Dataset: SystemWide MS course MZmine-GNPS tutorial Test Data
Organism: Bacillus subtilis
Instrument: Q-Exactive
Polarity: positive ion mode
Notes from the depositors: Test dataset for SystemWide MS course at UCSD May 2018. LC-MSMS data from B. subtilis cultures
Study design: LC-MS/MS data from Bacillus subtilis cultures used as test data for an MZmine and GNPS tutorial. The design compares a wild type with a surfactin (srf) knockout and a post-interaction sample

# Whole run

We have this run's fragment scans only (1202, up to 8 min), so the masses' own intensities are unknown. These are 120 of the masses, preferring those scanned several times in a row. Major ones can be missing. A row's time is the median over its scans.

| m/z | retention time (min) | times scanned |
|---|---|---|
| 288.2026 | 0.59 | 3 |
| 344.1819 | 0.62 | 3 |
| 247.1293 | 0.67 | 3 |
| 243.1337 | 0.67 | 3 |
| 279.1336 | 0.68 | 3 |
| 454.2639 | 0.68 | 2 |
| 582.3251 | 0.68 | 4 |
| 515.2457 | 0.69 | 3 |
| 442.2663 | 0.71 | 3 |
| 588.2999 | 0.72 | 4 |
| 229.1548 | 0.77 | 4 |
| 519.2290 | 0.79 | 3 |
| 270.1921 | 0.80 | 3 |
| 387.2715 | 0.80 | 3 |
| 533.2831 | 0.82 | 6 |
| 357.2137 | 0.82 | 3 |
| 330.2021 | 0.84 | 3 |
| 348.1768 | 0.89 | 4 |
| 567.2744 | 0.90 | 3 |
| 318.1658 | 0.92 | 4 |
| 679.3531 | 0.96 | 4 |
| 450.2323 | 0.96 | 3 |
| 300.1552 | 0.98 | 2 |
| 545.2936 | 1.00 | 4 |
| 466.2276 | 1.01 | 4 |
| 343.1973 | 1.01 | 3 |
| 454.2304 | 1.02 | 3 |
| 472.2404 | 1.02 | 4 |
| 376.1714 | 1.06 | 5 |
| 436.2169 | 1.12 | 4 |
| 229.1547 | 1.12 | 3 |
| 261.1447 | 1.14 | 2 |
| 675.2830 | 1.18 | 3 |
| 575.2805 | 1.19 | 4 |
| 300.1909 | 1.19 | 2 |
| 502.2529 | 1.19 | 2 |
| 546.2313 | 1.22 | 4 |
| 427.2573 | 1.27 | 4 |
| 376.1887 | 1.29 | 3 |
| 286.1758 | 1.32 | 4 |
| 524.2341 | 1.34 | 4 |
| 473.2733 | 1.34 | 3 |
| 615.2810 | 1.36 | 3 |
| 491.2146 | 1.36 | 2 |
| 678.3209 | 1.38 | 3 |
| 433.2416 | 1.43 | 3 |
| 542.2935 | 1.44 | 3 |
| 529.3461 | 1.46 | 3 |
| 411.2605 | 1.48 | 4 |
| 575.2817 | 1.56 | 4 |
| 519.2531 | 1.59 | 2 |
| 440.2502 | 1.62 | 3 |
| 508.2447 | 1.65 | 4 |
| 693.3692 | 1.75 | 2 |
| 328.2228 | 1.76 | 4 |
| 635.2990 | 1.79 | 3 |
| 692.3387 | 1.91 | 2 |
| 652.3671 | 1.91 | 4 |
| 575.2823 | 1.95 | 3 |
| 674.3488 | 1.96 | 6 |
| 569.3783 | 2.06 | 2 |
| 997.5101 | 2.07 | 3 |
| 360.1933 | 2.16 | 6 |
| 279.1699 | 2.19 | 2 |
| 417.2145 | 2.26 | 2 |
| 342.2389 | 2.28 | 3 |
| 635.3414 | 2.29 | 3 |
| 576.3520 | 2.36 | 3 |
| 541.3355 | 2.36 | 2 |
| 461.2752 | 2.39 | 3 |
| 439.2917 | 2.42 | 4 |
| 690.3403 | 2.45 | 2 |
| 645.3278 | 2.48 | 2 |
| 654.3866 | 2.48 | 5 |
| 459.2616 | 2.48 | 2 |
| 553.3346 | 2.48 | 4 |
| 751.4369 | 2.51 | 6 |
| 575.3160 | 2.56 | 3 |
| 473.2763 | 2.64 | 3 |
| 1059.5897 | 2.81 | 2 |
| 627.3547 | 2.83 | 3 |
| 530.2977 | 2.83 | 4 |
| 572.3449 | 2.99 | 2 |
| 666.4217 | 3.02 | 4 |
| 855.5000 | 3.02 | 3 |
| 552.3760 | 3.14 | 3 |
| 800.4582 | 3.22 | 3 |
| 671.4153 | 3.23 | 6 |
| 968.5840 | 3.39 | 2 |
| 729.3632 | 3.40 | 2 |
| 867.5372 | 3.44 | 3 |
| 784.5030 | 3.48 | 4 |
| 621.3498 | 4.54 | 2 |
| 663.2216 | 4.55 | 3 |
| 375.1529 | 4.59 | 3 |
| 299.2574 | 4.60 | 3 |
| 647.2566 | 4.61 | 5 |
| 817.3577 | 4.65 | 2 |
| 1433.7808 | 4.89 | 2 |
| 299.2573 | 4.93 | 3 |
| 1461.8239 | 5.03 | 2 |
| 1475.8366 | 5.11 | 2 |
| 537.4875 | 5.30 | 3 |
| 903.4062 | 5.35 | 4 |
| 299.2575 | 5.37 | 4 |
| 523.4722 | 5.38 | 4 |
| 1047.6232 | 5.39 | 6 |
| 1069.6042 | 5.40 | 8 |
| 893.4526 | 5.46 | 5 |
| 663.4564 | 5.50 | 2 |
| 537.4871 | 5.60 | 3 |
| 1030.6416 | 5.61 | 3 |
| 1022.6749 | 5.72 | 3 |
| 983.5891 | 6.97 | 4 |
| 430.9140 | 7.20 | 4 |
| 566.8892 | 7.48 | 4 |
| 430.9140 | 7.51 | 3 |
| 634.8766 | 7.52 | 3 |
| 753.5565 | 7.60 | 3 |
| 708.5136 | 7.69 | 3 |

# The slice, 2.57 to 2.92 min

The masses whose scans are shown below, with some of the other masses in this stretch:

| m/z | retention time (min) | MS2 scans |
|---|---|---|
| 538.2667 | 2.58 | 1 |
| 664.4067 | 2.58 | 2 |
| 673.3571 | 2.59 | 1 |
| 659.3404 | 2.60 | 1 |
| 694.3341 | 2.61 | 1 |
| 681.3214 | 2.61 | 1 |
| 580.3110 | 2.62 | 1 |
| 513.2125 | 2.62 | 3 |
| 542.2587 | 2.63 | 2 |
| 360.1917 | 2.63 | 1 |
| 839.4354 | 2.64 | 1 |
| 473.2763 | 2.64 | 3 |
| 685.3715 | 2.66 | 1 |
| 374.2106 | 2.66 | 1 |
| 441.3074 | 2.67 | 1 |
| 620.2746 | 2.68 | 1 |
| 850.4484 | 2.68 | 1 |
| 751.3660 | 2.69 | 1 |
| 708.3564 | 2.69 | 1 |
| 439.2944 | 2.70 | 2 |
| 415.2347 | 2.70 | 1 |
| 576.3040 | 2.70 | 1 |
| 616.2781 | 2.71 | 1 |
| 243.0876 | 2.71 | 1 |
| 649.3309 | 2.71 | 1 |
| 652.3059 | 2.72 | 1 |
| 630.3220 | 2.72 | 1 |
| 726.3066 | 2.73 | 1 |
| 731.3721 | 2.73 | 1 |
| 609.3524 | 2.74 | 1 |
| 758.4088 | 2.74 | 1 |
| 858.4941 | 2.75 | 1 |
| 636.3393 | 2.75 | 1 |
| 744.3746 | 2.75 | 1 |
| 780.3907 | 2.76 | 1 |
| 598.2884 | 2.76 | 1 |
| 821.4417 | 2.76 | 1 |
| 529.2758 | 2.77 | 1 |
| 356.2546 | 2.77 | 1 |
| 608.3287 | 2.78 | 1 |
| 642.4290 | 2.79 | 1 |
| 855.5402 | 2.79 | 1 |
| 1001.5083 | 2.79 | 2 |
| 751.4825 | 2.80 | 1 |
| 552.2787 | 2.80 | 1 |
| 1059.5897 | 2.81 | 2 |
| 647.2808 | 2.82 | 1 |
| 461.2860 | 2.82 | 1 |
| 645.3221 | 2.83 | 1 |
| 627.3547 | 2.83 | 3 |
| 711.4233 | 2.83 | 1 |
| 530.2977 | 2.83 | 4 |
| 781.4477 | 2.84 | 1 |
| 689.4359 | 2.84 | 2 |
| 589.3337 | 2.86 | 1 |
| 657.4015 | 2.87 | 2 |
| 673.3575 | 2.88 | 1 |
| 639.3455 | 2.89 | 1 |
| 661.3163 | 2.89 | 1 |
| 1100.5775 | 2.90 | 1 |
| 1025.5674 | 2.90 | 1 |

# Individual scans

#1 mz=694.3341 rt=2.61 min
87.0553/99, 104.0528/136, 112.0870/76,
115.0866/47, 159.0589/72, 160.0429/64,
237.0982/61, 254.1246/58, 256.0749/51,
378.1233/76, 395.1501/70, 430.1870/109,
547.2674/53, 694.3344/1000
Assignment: C30H48N9O8S+; most likely C30H47N9O8S as [M+H]+. No structure assigned. Confidence 0.87. Likely class: Carboxylic acids and derivatives.
Peaks:
87.0553 C3H7N2O+
104.0528 C4H10NS+
112.0870 C5H10N3+
115.0866 C5H11N2O+
159.0589 C6H11N2OS+
160.0429 C6H10NO2S+
237.0982 C10H13N4O3+
254.1246 C10H16N5O3+
694.3344 C30H48N9O8S+ precursor
Ranked candidates for C30H47N9O8S [M+H]+:
CSCCC(NC=O)C(=O)NC(CC(N)=O)C(=O)NC(CCCNC(=N)N)C(=O)NC(C(=O)NC(Cc1ccccc1)C(=O)O)C(C)C (in silico): 0.20
none of these: 0.80

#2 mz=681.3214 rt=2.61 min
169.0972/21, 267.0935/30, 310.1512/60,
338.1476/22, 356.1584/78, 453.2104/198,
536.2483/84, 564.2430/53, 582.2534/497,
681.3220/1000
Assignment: C32H46N6NaO9+; most likely C32H46N6O9 as [M+Na]+. No structure assigned. Confidence 0.99.
Peaks:
169.0972 C8H13N2O2+
267.0935 C7H15N4O7+
310.1512 C13H20N5O4+
338.1476 C17H21N3NaO3+
356.1584 C17H23N3NaO4+
536.2483 C26H35N5NaO6+ (C6H11NO3 lost)
564.2430 C27H35N5NaO7+ (C5H11NO2 lost)
582.2534 C27H37N5NaO8+ (C5H9NO lost)
681.3220 C32H46N6NaO9+ precursor

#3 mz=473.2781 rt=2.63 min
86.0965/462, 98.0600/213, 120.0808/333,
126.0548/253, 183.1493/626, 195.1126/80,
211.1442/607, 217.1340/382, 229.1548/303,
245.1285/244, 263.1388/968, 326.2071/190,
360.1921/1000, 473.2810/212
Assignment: C25H37N4O5+; most likely C25H36N4O5 as [M+H]+. No structure assigned. Confidence 1.00. Likely class: Polypeptides.
Peaks:
86.0965 C5H12N+
98.0600 C5H8NO+
120.0808 C8H10N+
126.0548 C6H8NO2+
183.1493 C10H19N2O+
195.1126 C10H15N2O2+
211.1442 C11H19N2O2+
217.1340 C13H17N2O+
229.1548 C11H21N2O3+
245.1285 C14H17N2O2+
263.1388 C14H19N2O3+
326.2071 C16H28N3O4+ (C9H9NO lost)
360.1921 C19H26N3O4+ (C6H11NO lost)
473.2810 C25H37N4O5+ precursor
Ranked candidates for C25H36N4O5 [M+H]+:
CCC(C)C(N)C(=O)N1CCCC1C(=O)N1CCCC1C(=O)NC(Cc1ccccc1)C(=O)O (in silico): 0.10
CC(C)CC(N)C(=O)N1CCCC1C(=O)N1CCCC1C(=O)NC(Cc1ccccc1)C(=O)O (in silico): 0.08
none of these: 0.82

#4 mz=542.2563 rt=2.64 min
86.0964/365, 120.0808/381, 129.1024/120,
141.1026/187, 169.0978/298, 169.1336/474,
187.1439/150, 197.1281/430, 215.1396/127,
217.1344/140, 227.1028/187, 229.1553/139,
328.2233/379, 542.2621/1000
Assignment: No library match. Candidate ion formulas, none certain: C21H40N3O13+ 0.22. Small ions: 169.1336 C9H17N2O+, 169.0978 C8H13N2O2+, 141.1026 C7H13N2O+, 129.1024 C6H13N2O+, 120.0808 C8H10N+, 86.0964 C5H12N+. Possible markers: 120.0808 (phenylalanine immonium), 86.0964 (leucine or isoleucine immonium).

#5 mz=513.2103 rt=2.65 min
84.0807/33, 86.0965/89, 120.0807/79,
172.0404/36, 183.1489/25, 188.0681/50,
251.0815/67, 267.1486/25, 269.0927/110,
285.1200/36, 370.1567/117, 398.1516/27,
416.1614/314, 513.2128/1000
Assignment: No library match. No formula scored well. Small ions: 120.0807 C8H10N+, 86.0965 C5H12N+, 84.0807 C5H10N+. Possible markers: 120.0807 (phenylalanine immonium), 86.0965 (leucine or isoleucine immonium).

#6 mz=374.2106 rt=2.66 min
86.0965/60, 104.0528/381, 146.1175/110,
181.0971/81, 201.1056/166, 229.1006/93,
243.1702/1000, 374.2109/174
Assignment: C17H32N3O4S+; most likely C17H31N3O4S as [M+H]+. No structure assigned. Confidence 1.00. Likely class: Carboxylic acids and derivatives.
Peaks:
86.0965 C5H12N+
104.0528 C4H10NS+
146.1175 C7H16NO2+
181.0971 C9H13N2O2+ (C8H19NO2S lost)
201.1056 C9H17N2OS+ (C8H15NO3 lost)
229.1006 C10H17N2O2S+ (C7H15NO2 lost)
243.1702 C12H23N2O3+ (C5H9NOS lost)
374.2109 C17H32N3O4S+ precursor
Ranked candidates for C17H31N3O4S [M+H]+:
CCC(C)C(NC(=O)C1CCCN1C(=O)C(N)CCSC)C(=O)OC (in silico): 0.05
COC(=O)C(CC(C)C)NC(=O)C1CCCN1C(=O)C(N)CCSC (in silico): 0.05
none of these: 0.90

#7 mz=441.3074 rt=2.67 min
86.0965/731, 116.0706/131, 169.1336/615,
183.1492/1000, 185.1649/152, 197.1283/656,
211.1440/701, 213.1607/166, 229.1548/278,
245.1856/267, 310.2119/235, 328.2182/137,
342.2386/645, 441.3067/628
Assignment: C22H41N4O5+; most likely C22H40N4O5 as [M+H]+. No structure assigned. Confidence 0.99.
Peaks:
86.0965 C5H12N+
116.0706 C5H10NO2+
169.1336 C9H17N2O+
183.1492 C10H19N2O+
185.1649 C10H21N2O+
197.1283 C10H17N2O2+
211.1440 C11H19N2O2+
213.1607 C11H21N2O2+
229.1548 C11H21N2O3+
245.1856 C12H25N2O3+ (C10H16N2O2 lost)
310.2119 C16H28N3O3+ (C6H13NO2 lost)
342.2386 C17H32N3O4+ (C5H9NO lost)
441.3067 C22H41N4O5+ precursor

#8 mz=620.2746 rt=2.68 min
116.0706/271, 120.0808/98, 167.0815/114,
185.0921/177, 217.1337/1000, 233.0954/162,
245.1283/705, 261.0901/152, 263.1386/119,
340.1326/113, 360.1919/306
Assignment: C29H42N5O8S+; most likely C29H41N5O8S as [M+H]+. No structure assigned. Confidence 1.00. Likely class: Polypeptides.
Peaks:
116.0706 C5H10NO2+
120.0808 C8H10N+
167.0815 C8H11N2O2+
185.0921 C8H13N2O3+
217.1337 C13H17N2O+
245.1283 C14H17N2O2+
261.0901 C10H17N2O4S+
263.1386 C14H19N2O3+
Ranked candidates for C29H41N5O8S [M+H]+:
CSCCC(NC(=O)C(N)CCC(=O)O)C(=O)N1CCCC1C(=O)NC(Cc1ccccc1)C(=O)N1CCCC1C(=O)O (in silico): 0.23
none of these: 0.77

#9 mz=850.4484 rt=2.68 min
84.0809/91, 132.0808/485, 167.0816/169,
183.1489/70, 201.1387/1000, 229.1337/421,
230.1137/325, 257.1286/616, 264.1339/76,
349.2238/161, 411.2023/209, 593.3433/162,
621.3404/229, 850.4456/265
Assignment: Best ion formula, uncertain: C42H60N9O10+. Confidence 0.59.
Peaks:
84.0809 C5H10N+
132.0808 C9H10N+
167.0816 C8H11N2O2+
183.1489 C10H19N2O+
201.1387 C13H17N2+
229.1337 C14H17N2O+
230.1137 C9H16N3O4+
257.1286 C15H17N2O2+
264.1339 C13H18N3O3+
349.2238 C18H29N4O3+
850.4456 C42H60N9O10+ precursor

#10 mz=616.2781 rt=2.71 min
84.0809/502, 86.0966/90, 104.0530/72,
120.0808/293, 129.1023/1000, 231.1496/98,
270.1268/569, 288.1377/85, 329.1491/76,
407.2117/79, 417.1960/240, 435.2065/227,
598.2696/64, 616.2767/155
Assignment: C30H42N5O7S+; most likely C30H41N5O7S as [M+H]+. No structure assigned. Confidence 0.96. Likely class: Polypeptides.
Peaks:
84.0809 C5H10N+
86.0966 C5H12N+
104.0530 C4H10NS+
120.0808 C8H10N+
129.1023 C6H13N2O+
231.1496 C14H19N2O+
270.1268 C12H20N3O2S+
598.2696 C30H40N5O6S+ (H2O lost)
616.2767 C30H42N5O7S+ precursor
Ranked candidates for C30H41N5O7S [M+H]+:
CSCCC(NC=O)C(=O)NC(CCCCN)C(=O)NC(Cc1ccccc1)C(=O)NC(Cc1ccc(O)cc1)C(=O)O (in silico): 0.20
none of these: 0.80

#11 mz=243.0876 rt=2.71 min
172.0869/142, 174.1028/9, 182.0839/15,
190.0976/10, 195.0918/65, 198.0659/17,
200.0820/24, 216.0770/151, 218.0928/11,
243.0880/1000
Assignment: [M+H]+ of lumichrome (C12H10N4O2); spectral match. Cc1cc2nc3nc(O)nc(O)c3nc2cc1C. Class: Organoheterocyclic compounds / Pteridines and derivatives.
Peaks:
172.0869 C10H10N3+ (C2HNO2 lost)
198.0659 C11H8N3O+ (CH3NO lost)
200.0820 C11H10N3O+ (HNCO lost)
216.0770 C11H10N3O2+ (HCN lost)
243.0880 C12H11N4O2+ precursor

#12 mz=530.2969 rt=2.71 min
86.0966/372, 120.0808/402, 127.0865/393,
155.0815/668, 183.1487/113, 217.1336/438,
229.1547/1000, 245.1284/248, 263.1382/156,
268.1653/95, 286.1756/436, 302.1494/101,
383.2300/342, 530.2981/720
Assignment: C27H40N5O6+; most likely C27H39N5O6 as [M+H]+. No structure assigned. Confidence 0.96. Likely class: Polypeptides.
Peaks:
86.0966 C5H12N+
120.0808 C8H10N+
127.0865 C6H11N2O+
155.0815 C7H11N2O2+
183.1487 C10H19N2O+
217.1336 C13H17N2O+
229.1547 C11H21N2O3+
245.1284 C14H17N2O2+
268.1653 C13H22N3O3+
286.1756 C13H24N3O4+
302.1494 C16H20N3O3+
383.2300 C18H31N4O5+ (C9H9NO lost)
530.2981 C27H40N5O6+ precursor

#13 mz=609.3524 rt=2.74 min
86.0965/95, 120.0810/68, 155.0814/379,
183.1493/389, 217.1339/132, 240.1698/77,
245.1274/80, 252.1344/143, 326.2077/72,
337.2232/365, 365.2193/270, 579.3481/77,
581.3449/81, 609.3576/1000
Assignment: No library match. No formula scored well. Small ions: 155.0814 C7H11N2O2+, 120.0810 C8H10N+, 86.0965 C5H12N+. Possible markers: 120.0810 (phenylalanine immonium), 86.0965 (leucine or isoleucine immonium).

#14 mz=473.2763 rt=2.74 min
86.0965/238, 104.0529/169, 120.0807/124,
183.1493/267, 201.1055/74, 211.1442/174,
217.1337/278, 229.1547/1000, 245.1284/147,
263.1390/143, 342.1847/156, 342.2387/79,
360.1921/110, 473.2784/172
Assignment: C25H37N4O5+; most likely C25H36N4O5 as [M+H]+. No structure assigned. A better scan would help confirm this. Confidence 0.77.
Peaks:
86.0965 C5H12N+
120.0807 C8H10N+
183.1493 C10H19N2O+
211.1442 C11H19N2O2+
217.1337 C13H17N2O+
229.1547 C11H21N2O3+
245.1284 C14H17N2O2+
263.1390 C14H19N2O3+
342.1847 C24H24NO+
342.2387 C17H32N3O4+ (C8H5NO lost)
360.1921 C19H26N3O4+ (C6H11NO lost)
473.2784 C25H37N4O5+ precursor
Ranked candidates for C25H36N4O5 [M+H]+:
CCC(C)C(NC(=O)C1CCCN1C(=O)C(Cc1ccccc1)NC(=O)C1CCCN1)C(=O)O (in silico): 0.14
none of these: 0.86

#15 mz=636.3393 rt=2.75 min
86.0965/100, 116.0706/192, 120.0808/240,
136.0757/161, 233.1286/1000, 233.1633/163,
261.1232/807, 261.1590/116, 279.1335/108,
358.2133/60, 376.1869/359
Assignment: C34H46N5O7+; most likely C34H45N5O7 as [M+H]+. No structure assigned. Confidence 1.00.
Peaks:
86.0965 C5H12N+
116.0706 C5H10NO2+
120.0808 C8H10N+
136.0757 C8H10NO+
233.1286 C13H17N2O2+
233.1633 C12H19N5+•
261.1232 C14H17N2O3+
261.1590 C15H21N2O2+
279.1335 C14H19N2O4+
358.2133 C20H28N3O3+
376.1869 C19H26N3O5+
Ranked candidates for C34H45N5O7 [M+H]+:
CC(C)CC(NC(=O)C(N)Cc1ccccc1)C(=O)N1CCCC1C(=O)NC(Cc1ccc(O)cc1)C(=O)N1CCCC1C(=O)O (in silico): 0.06
CCC(C)C(NC(=O)C(N)Cc1ccccc1)C(=O)N1CCCC1C(=O)NC(Cc1ccc(O)cc1)C(=O)N1CCCC1C(=O)O (in silico): 0.05
none of these: 0.89

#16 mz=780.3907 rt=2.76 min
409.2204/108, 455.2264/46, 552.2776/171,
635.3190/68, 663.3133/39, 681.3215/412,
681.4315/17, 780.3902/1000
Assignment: C37H55N7NaO10+; most likely C37H55N7O10 as [M+Na]+. No structure assigned. Confidence 0.98. Likely class: Carboxylic acids and derivatives.
Peaks:
681.3215 C32H46N6NaO9+ (C5H9NO lost)
780.3902 C37H55N7NaO10+ precursor
Ranked candidates for C37H55N7O10 [M+Na]+:
CC(NC(=O)C(N)C(C)C)C(=O)N1CCCC1C(=O)NC(Cc1ccccc1)C(=O)N1CCCC1C(=O)NC(CCC(=O)O)C(=O)NC(C(=O)O)C(C)C (in silico): 0.21
none of these: 0.79

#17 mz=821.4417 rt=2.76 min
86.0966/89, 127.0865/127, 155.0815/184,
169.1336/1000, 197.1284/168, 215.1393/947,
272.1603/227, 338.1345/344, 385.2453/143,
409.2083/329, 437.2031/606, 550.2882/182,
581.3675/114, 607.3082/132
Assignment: C38H61N8O12+; most likely C38H60N8O12 as [M+H]+. No structure assigned. Confidence 0.93. Likely class: Polypeptides.
Peaks:
86.0966 C5H12N+
127.0865 C6H11N2O+
155.0815 C7H11N2O2+
169.1336 C9H17N2O+
197.1284 C10H17N2O2+
215.1393 C10H19N2O3+
272.1603 C12H22N3O4+
338.1345 C15H20N3O6+
550.2882 C26H40N5O8+
607.3082 C28H43N6O9+
Ranked candidates for C38H60N8O12 [M+H]+:
CC(C)CC(NC(=O)C(NC(=O)C1CCCN1C(=O)C(CCC(=O)O)NC(=O)C1CCC(=O)N1)C(C)C)C(=O)NCC(=O)N1CCCC1C(=O)NC(C(=O)O)C(C)C (in silico): 0.17
none of these: 0.83

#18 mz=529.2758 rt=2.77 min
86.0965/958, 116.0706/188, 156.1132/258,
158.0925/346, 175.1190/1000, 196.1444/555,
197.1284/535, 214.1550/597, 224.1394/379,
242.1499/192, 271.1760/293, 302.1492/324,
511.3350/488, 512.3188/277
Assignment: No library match. No formula scored well. Small ions: 158.0925 C6H12N3O2+, 156.1132 C7H14N3O+, 116.0706 C5H10NO2+, 86.0965 C5H12N+. Possible markers: 86.0965 (leucine or isoleucine immonium).

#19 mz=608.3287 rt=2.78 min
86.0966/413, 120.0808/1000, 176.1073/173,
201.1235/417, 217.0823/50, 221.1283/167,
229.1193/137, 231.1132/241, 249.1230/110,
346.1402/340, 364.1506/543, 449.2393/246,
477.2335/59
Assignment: Best ion formula, uncertain: C29H46N5O9+. Confidence 0.84.
Peaks:
86.0966 C5H12N+
120.0808 C8H10N+
176.1073 C11H14NO+
201.1235 C9H17N2O3+
217.0823 C8H13N2O5+
221.1283 C12H17N2O2+
229.1193 C10H17N2O4+
231.1132 C13H15N2O2+
249.1230 C13H17N2O3+
346.1402 C17H20N3O5+
364.1506 C17H22N3O6+
449.2393 C22H33N4O6+ (C7H13NO3 lost)
477.2335 C23H33N4O7+ (C6H13NO2 lost)

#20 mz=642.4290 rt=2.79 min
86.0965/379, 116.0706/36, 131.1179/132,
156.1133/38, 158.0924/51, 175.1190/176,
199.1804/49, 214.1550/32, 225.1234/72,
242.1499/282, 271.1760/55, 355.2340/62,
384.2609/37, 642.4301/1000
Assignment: C29H56N9O7+; most likely C29H55N9O7 as [M+H]+. No structure assigned. Confidence 0.99. Likely class: Polypeptides.
Peaks:
86.0965 C5H12N+
116.0706 C5H10NO2+
131.1179 C6H15N2O+
156.1133 C7H14N3O+
158.0924 C6H12N3O2+
175.1190 C6H15N4O2+
199.1804 C11H23N2O+
214.1550 C10H20N3O2+
225.1234 C11H17N2O3+
242.1499 C11H20N3O3+
271.1760 C12H23N4O3+
355.2340 C17H31N4O4+
384.2609 C18H34N5O4+
642.4301 C29H56N9O7+ precursor

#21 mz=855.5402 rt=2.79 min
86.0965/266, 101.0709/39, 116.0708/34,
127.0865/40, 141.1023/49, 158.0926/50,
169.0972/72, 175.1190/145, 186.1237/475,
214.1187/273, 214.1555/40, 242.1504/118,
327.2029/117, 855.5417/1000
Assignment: C38H71N12O10+; most likely C38H70N12O10 as [M+H]+. No structure assigned. Confidence 0.95. Likely class: Polypeptides.
Peaks:
86.0965 C5H12N+
101.0709 C4H9N2O+
116.0708 C5H10NO2+
127.0865 C6H11N2O+
141.1023 C7H13N2O+
158.0926 C6H12N3O2+
169.0972 C8H13N2O2+
175.1190 C6H15N4O2+
186.1237 C8H16N3O2+
214.1187 C9H16N3O3+
214.1555 C10H20N3O2+
242.1504 C11H20N3O3+
327.2029 C15H27N4O4+
855.5417 C38H71N12O10+ precursor

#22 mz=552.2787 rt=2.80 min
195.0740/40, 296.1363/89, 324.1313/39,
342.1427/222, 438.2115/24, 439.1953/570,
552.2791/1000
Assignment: Comes out with scan 12, and the two masses fit one molecule, C27H39N5O6, as [M+H]+ there and [M+Na]+ here. [M+Na]+ of C27H39N5O6; a weak lead is CC(C)CC(NC(=O)C1CCCN1C(=O)C(Cc1ccccc1)NC(=O)C1CCCN1C(=O)CN)C(=O)O or something close to it. Confidence 0.52. Likely class: Polypeptides.
Peaks:
195.0740 C7H12N2NaO3+
342.1427 C16H21N3NaO4+
438.2115 C21H29N5NaO4+ (C6H10O2 lost)
439.1953 C21H28N4NaO5+ (C6H11NO lost)
552.2791 C27H39N5NaO6+ precursor

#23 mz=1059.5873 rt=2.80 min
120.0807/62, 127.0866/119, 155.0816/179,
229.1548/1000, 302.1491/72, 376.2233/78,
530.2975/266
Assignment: Appears at about the same time as scan 22, and together they fit one molecule, C27H39N5O6, as [M+Na]+ there and [2M+H]+ here. That would make the ion C54H79N10O12+.
Peaks:
120.0807 C8H10N+
127.0866 C6H11N2O+
155.0816 C7H11N2O2+
229.1548 C11H21N2O3+
302.1491 C16H20N3O3+

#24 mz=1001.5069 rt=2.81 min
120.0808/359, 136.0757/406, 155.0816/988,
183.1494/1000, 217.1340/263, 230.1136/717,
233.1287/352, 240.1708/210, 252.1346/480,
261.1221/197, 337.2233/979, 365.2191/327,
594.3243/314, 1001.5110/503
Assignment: [M+H]+ of C50H68N10O12; a weak lead is CCC(C)C(NC(=O)C1CCCN1C(=O)CNC(=O)C1CCCN1C(=O)C(Cc1ccccc1)NC(=O)C1CCCN1C(=O)C(N)Cc1ccc(O)cc1)C(=O)N1CCCC1C(=O)NC(CC(N)=O)C(=O)O or something close to it. Confidence 0.52.
Peaks:
120.0808 C8H10N+
136.0757 C8H10NO+
155.0816 C7H11N2O2+
183.1494 C10H19N2O+
217.1340 C13H17N2O+
230.1136 C9H16N3O4+
233.1287 C13H17N2O2+
240.1708 C12H22N3O2+
252.1346 C12H18N3O3+
261.1221 C12H15N5O2+•
1001.5110 C50H69N10O12+ precursor
Ranked candidates for C50H68N10O12 [M+H]+:
CCC(C)C(NC(=O)C1CCCN1C(=O)CNC(=O)C1CCCN1C(=O)C(Cc1ccccc1)NC(=O)C1CCCN1C(=O)C(N)Cc1ccc(O)cc1)C(=O)N1CCCC1C(=O)NC(CC(N)=O)C(=O)O: 0.39
none of these: 0.61

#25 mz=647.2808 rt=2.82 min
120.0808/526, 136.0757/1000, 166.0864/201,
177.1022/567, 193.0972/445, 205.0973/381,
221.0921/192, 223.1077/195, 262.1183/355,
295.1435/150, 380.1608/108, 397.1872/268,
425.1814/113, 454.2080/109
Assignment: Formula only (level 4): C33H38N6O8, [M+H]+.
Peaks:
120.0808 C8H10N+
136.0757 C8H10NO+
166.0864 C9H12NO2+
177.1022 C10H13N2O+
193.0972 C10H13N2O2+
205.0973 C11H13N2O2+
221.0921 C11H13N2O3+
223.1077 C11H15N2O3+
262.1183 C13H16N3O3+
295.1435 C18H19N2O2+
380.1608 C21H22N3O4+
425.1814 C22H25N4O5+
454.2080 C23H28N5O5+ (C10H11NO3 lost)

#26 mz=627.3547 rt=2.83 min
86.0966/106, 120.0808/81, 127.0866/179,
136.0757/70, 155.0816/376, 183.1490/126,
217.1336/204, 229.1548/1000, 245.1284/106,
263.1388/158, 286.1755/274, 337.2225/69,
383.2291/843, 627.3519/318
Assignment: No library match. No formula scored well. Small ions: 155.0816 C7H11N2O2+, 136.0757 C8H10NO+, 127.0866 C6H11N2O+, 120.0808 C8H10N+, 86.0966 C5H12N+.

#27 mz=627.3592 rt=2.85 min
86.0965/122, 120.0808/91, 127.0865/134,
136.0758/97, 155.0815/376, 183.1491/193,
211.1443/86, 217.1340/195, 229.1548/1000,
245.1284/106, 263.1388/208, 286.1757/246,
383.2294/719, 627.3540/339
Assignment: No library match. No formula scored well. Small ions: 155.0815 C7H11N2O2+, 136.0758 C8H10NO+, 127.0865 C6H11N2O+, 120.0808 C8H10N+, 86.0965 C5H12N+.

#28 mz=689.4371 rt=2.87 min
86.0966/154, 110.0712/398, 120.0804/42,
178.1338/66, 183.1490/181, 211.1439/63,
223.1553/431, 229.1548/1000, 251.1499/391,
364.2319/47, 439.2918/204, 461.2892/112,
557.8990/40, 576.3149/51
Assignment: [M+H]+ of C34H56N8O7; a weak lead is CC(C)CC(NC(=O)C1CCCN1C(=O)C(CC(C)C)NC(=O)C1CCCN1C(=O)C(CC(C)C)NC(=O)C(N)Cc1cnc[nH]1)C(=O)O or something close to it. Confidence 0.51.
Peaks:
86.0966 C5H12N+
110.0712 C5H8N3+
120.0804 C8H10N+
178.1338 C10H16N3+
183.1490 C10H19N2O+
211.1439 C11H19N2O2+
223.1553 C11H19N4O+
229.1548 C11H21N2O3+
461.2892 C27H41O6+
576.3149 C27H42N7O7+ (C7H15N lost)
Ranked candidates for C34H56N8O7 [M+H]+:
CC(C)CC(NC(=O)C1CCCN1C(=O)C(CC(C)C)NC(=O)C1CCCN1C(=O)C(CC(C)C)NC(=O)C(N)Cc1cnc[nH]1)C(=O)O: 0.31
CC(C)CC(N)C(=O)NC(Cc1cnc[nH]1)C(=O)NC(CC(C)C)C(=O)N1CCCC1C(=O)NC(CC(C)C)C(=O)N1CCCC1C(=O)O: 0.04
none of these: 0.65

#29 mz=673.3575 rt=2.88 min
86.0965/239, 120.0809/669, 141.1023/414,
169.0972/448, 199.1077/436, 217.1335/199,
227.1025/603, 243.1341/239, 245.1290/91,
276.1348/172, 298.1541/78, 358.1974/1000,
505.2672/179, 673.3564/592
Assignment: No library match. No formula scored well. Small ions: 169.0972 C8H13N2O2+, 141.1023 C7H13N2O+, 120.0809 C8H10N+, 86.0965 C5H12N+. Possible markers: 120.0809 (phenylalanine immonium), 86.0965 (leucine or isoleucine immonium).

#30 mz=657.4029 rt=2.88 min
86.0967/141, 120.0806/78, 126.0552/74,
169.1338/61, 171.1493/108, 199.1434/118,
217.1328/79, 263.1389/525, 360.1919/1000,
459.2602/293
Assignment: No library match. No formula scored well. Small ions: 171.1493 C9H19N2O+, 169.1338 C9H17N2O+, 126.0552 C6H8NO2+, 120.0806 C8H10N+, 86.0967 C5H12N+.

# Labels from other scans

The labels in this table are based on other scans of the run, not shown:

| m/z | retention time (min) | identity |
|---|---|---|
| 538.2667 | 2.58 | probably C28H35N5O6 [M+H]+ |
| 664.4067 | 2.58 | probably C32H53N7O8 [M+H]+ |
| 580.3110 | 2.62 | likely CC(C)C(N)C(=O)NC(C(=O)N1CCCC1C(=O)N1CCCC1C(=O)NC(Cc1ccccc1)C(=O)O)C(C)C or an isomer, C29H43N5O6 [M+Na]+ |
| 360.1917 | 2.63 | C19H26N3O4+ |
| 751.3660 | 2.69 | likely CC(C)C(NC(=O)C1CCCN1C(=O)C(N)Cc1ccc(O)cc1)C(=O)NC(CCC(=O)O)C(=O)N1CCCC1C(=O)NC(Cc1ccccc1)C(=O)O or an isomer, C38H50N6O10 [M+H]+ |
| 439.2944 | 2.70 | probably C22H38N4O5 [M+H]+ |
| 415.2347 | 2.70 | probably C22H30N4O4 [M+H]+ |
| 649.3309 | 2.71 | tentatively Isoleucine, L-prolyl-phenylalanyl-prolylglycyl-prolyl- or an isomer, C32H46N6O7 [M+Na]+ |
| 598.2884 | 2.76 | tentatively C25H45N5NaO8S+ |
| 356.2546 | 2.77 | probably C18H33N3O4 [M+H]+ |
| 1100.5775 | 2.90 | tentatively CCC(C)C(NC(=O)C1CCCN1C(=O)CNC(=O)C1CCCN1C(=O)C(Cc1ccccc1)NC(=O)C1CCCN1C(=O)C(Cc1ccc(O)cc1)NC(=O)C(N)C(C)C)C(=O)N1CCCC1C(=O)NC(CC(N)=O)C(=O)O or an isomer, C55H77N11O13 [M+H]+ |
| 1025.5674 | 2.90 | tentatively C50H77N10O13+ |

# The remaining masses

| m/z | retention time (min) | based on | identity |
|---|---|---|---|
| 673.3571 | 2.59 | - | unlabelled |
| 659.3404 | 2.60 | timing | probably [M+H]+ of the molecule that gives 681.3214 (C32H46N6O9) |
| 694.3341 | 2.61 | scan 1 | probably C30H47N9O8S [M+H]+ |
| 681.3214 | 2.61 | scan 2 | probably C32H46N6O9 [M+Na]+ |
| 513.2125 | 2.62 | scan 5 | unlabelled |
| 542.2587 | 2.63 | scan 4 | unlabelled |
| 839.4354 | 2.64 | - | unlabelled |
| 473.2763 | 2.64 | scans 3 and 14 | probably C25H36N4O5 [M+H]+ |
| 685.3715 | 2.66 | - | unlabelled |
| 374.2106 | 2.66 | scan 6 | probably C17H31N3O4S [M+H]+ |
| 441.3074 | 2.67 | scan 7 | probably C22H40N4O5 [M+H]+ |
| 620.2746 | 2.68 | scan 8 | probably C29H41N5O8S [M+H]+ |
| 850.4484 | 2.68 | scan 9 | tentatively C42H60N9O10+ |
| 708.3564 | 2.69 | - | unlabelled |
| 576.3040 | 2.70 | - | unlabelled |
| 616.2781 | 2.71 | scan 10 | probably C30H41N5O7S [M+H]+ |
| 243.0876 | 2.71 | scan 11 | putatively lumichrome, C12H10N4O2 [M+H]+ |
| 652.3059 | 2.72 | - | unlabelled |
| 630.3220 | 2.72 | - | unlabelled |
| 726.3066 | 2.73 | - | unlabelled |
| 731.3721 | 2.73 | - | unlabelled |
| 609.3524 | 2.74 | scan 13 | unlabelled |
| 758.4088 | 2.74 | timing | probably [M+H]+ of the molecule that gives 780.3907 (C37H55N7O10) |
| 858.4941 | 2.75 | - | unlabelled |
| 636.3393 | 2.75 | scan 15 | probably C34H45N5O7 [M+H]+ |
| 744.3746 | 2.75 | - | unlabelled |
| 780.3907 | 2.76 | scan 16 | probably C37H55N7O10 [M+Na]+ |
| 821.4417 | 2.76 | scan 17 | probably C38H60N8O12 [M+H]+ |
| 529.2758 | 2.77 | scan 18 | unlabelled |
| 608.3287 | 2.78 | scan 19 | tentatively C29H46N5O9+ |
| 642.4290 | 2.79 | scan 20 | probably C29H55N9O7 [M+H]+ |
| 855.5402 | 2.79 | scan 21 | probably C38H70N12O10 [M+H]+ |
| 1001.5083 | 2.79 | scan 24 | tentatively CCC(C)C(NC(=O)C1CCCN1C(=O)CNC(=O)C1CCCN1C(=O)C(Cc1ccccc1)NC(=O)C1CCCN1C(=O)C(N)Cc1ccc(O)cc1)C(=O)N1CCCC1C(=O)NC(CC(N)=O)C(=O)O or an isomer, C50H68N10O12 [M+H]+ |
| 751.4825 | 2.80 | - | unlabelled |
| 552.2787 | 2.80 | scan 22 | tentatively CC(C)CC(NC(=O)C1CCCN1C(=O)C(Cc1ccccc1)NC(=O)C1CCCN1C(=O)CN)C(=O)O or an isomer, C27H39N5O6 [M+Na]+ |
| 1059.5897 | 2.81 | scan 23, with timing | probably [2M+H]+ of the molecule that gives 552.2787 (C27H39N5O6) |
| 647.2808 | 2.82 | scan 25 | probably C33H38N6O8 [M+H]+ |
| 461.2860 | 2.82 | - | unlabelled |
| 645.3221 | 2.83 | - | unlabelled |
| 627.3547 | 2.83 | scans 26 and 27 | unlabelled |
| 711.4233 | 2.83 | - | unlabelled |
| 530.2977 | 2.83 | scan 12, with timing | probably [M+H]+ of the molecule that gives 552.2787 (C27H39N5O6) |
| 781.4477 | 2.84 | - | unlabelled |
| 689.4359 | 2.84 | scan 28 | tentatively CC(C)CC(NC(=O)C1CCCN1C(=O)C(CC(C)C)NC(=O)C1CCCN1C(=O)C(CC(C)C)NC(=O)C(N)Cc1cnc[nH]1)C(=O)O or an isomer, C34H56N8O7 [M+H]+ |
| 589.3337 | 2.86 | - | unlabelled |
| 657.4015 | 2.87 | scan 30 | unlabelled |
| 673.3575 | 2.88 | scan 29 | unlabelled |
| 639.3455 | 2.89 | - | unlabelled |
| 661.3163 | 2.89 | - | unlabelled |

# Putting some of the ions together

- At 2.61 min, 2 masses probably come from one molecule, C32H46N6O9: 681.3214 [M+Na]+ and 659.3404 [M+H]+.
- At 2.76 min, 2 masses probably come from one molecule, C37H55N7O10: 780.3907 [M+Na]+ and 758.4088 [M+H]+.
- At 2.80 min, 3 masses probably come from one molecule, tentatively CC(C)CC(NC(=O)C1CCCN1C(=O)C(Cc1ccccc1)NC(=O)C1CCCN1C(=O)CN)C(=O)O or an isomer (C27H39N5O6): 552.2787 [M+Na]+, 530.2977 [M+H]+ and 1059.5897 [2M+H]+.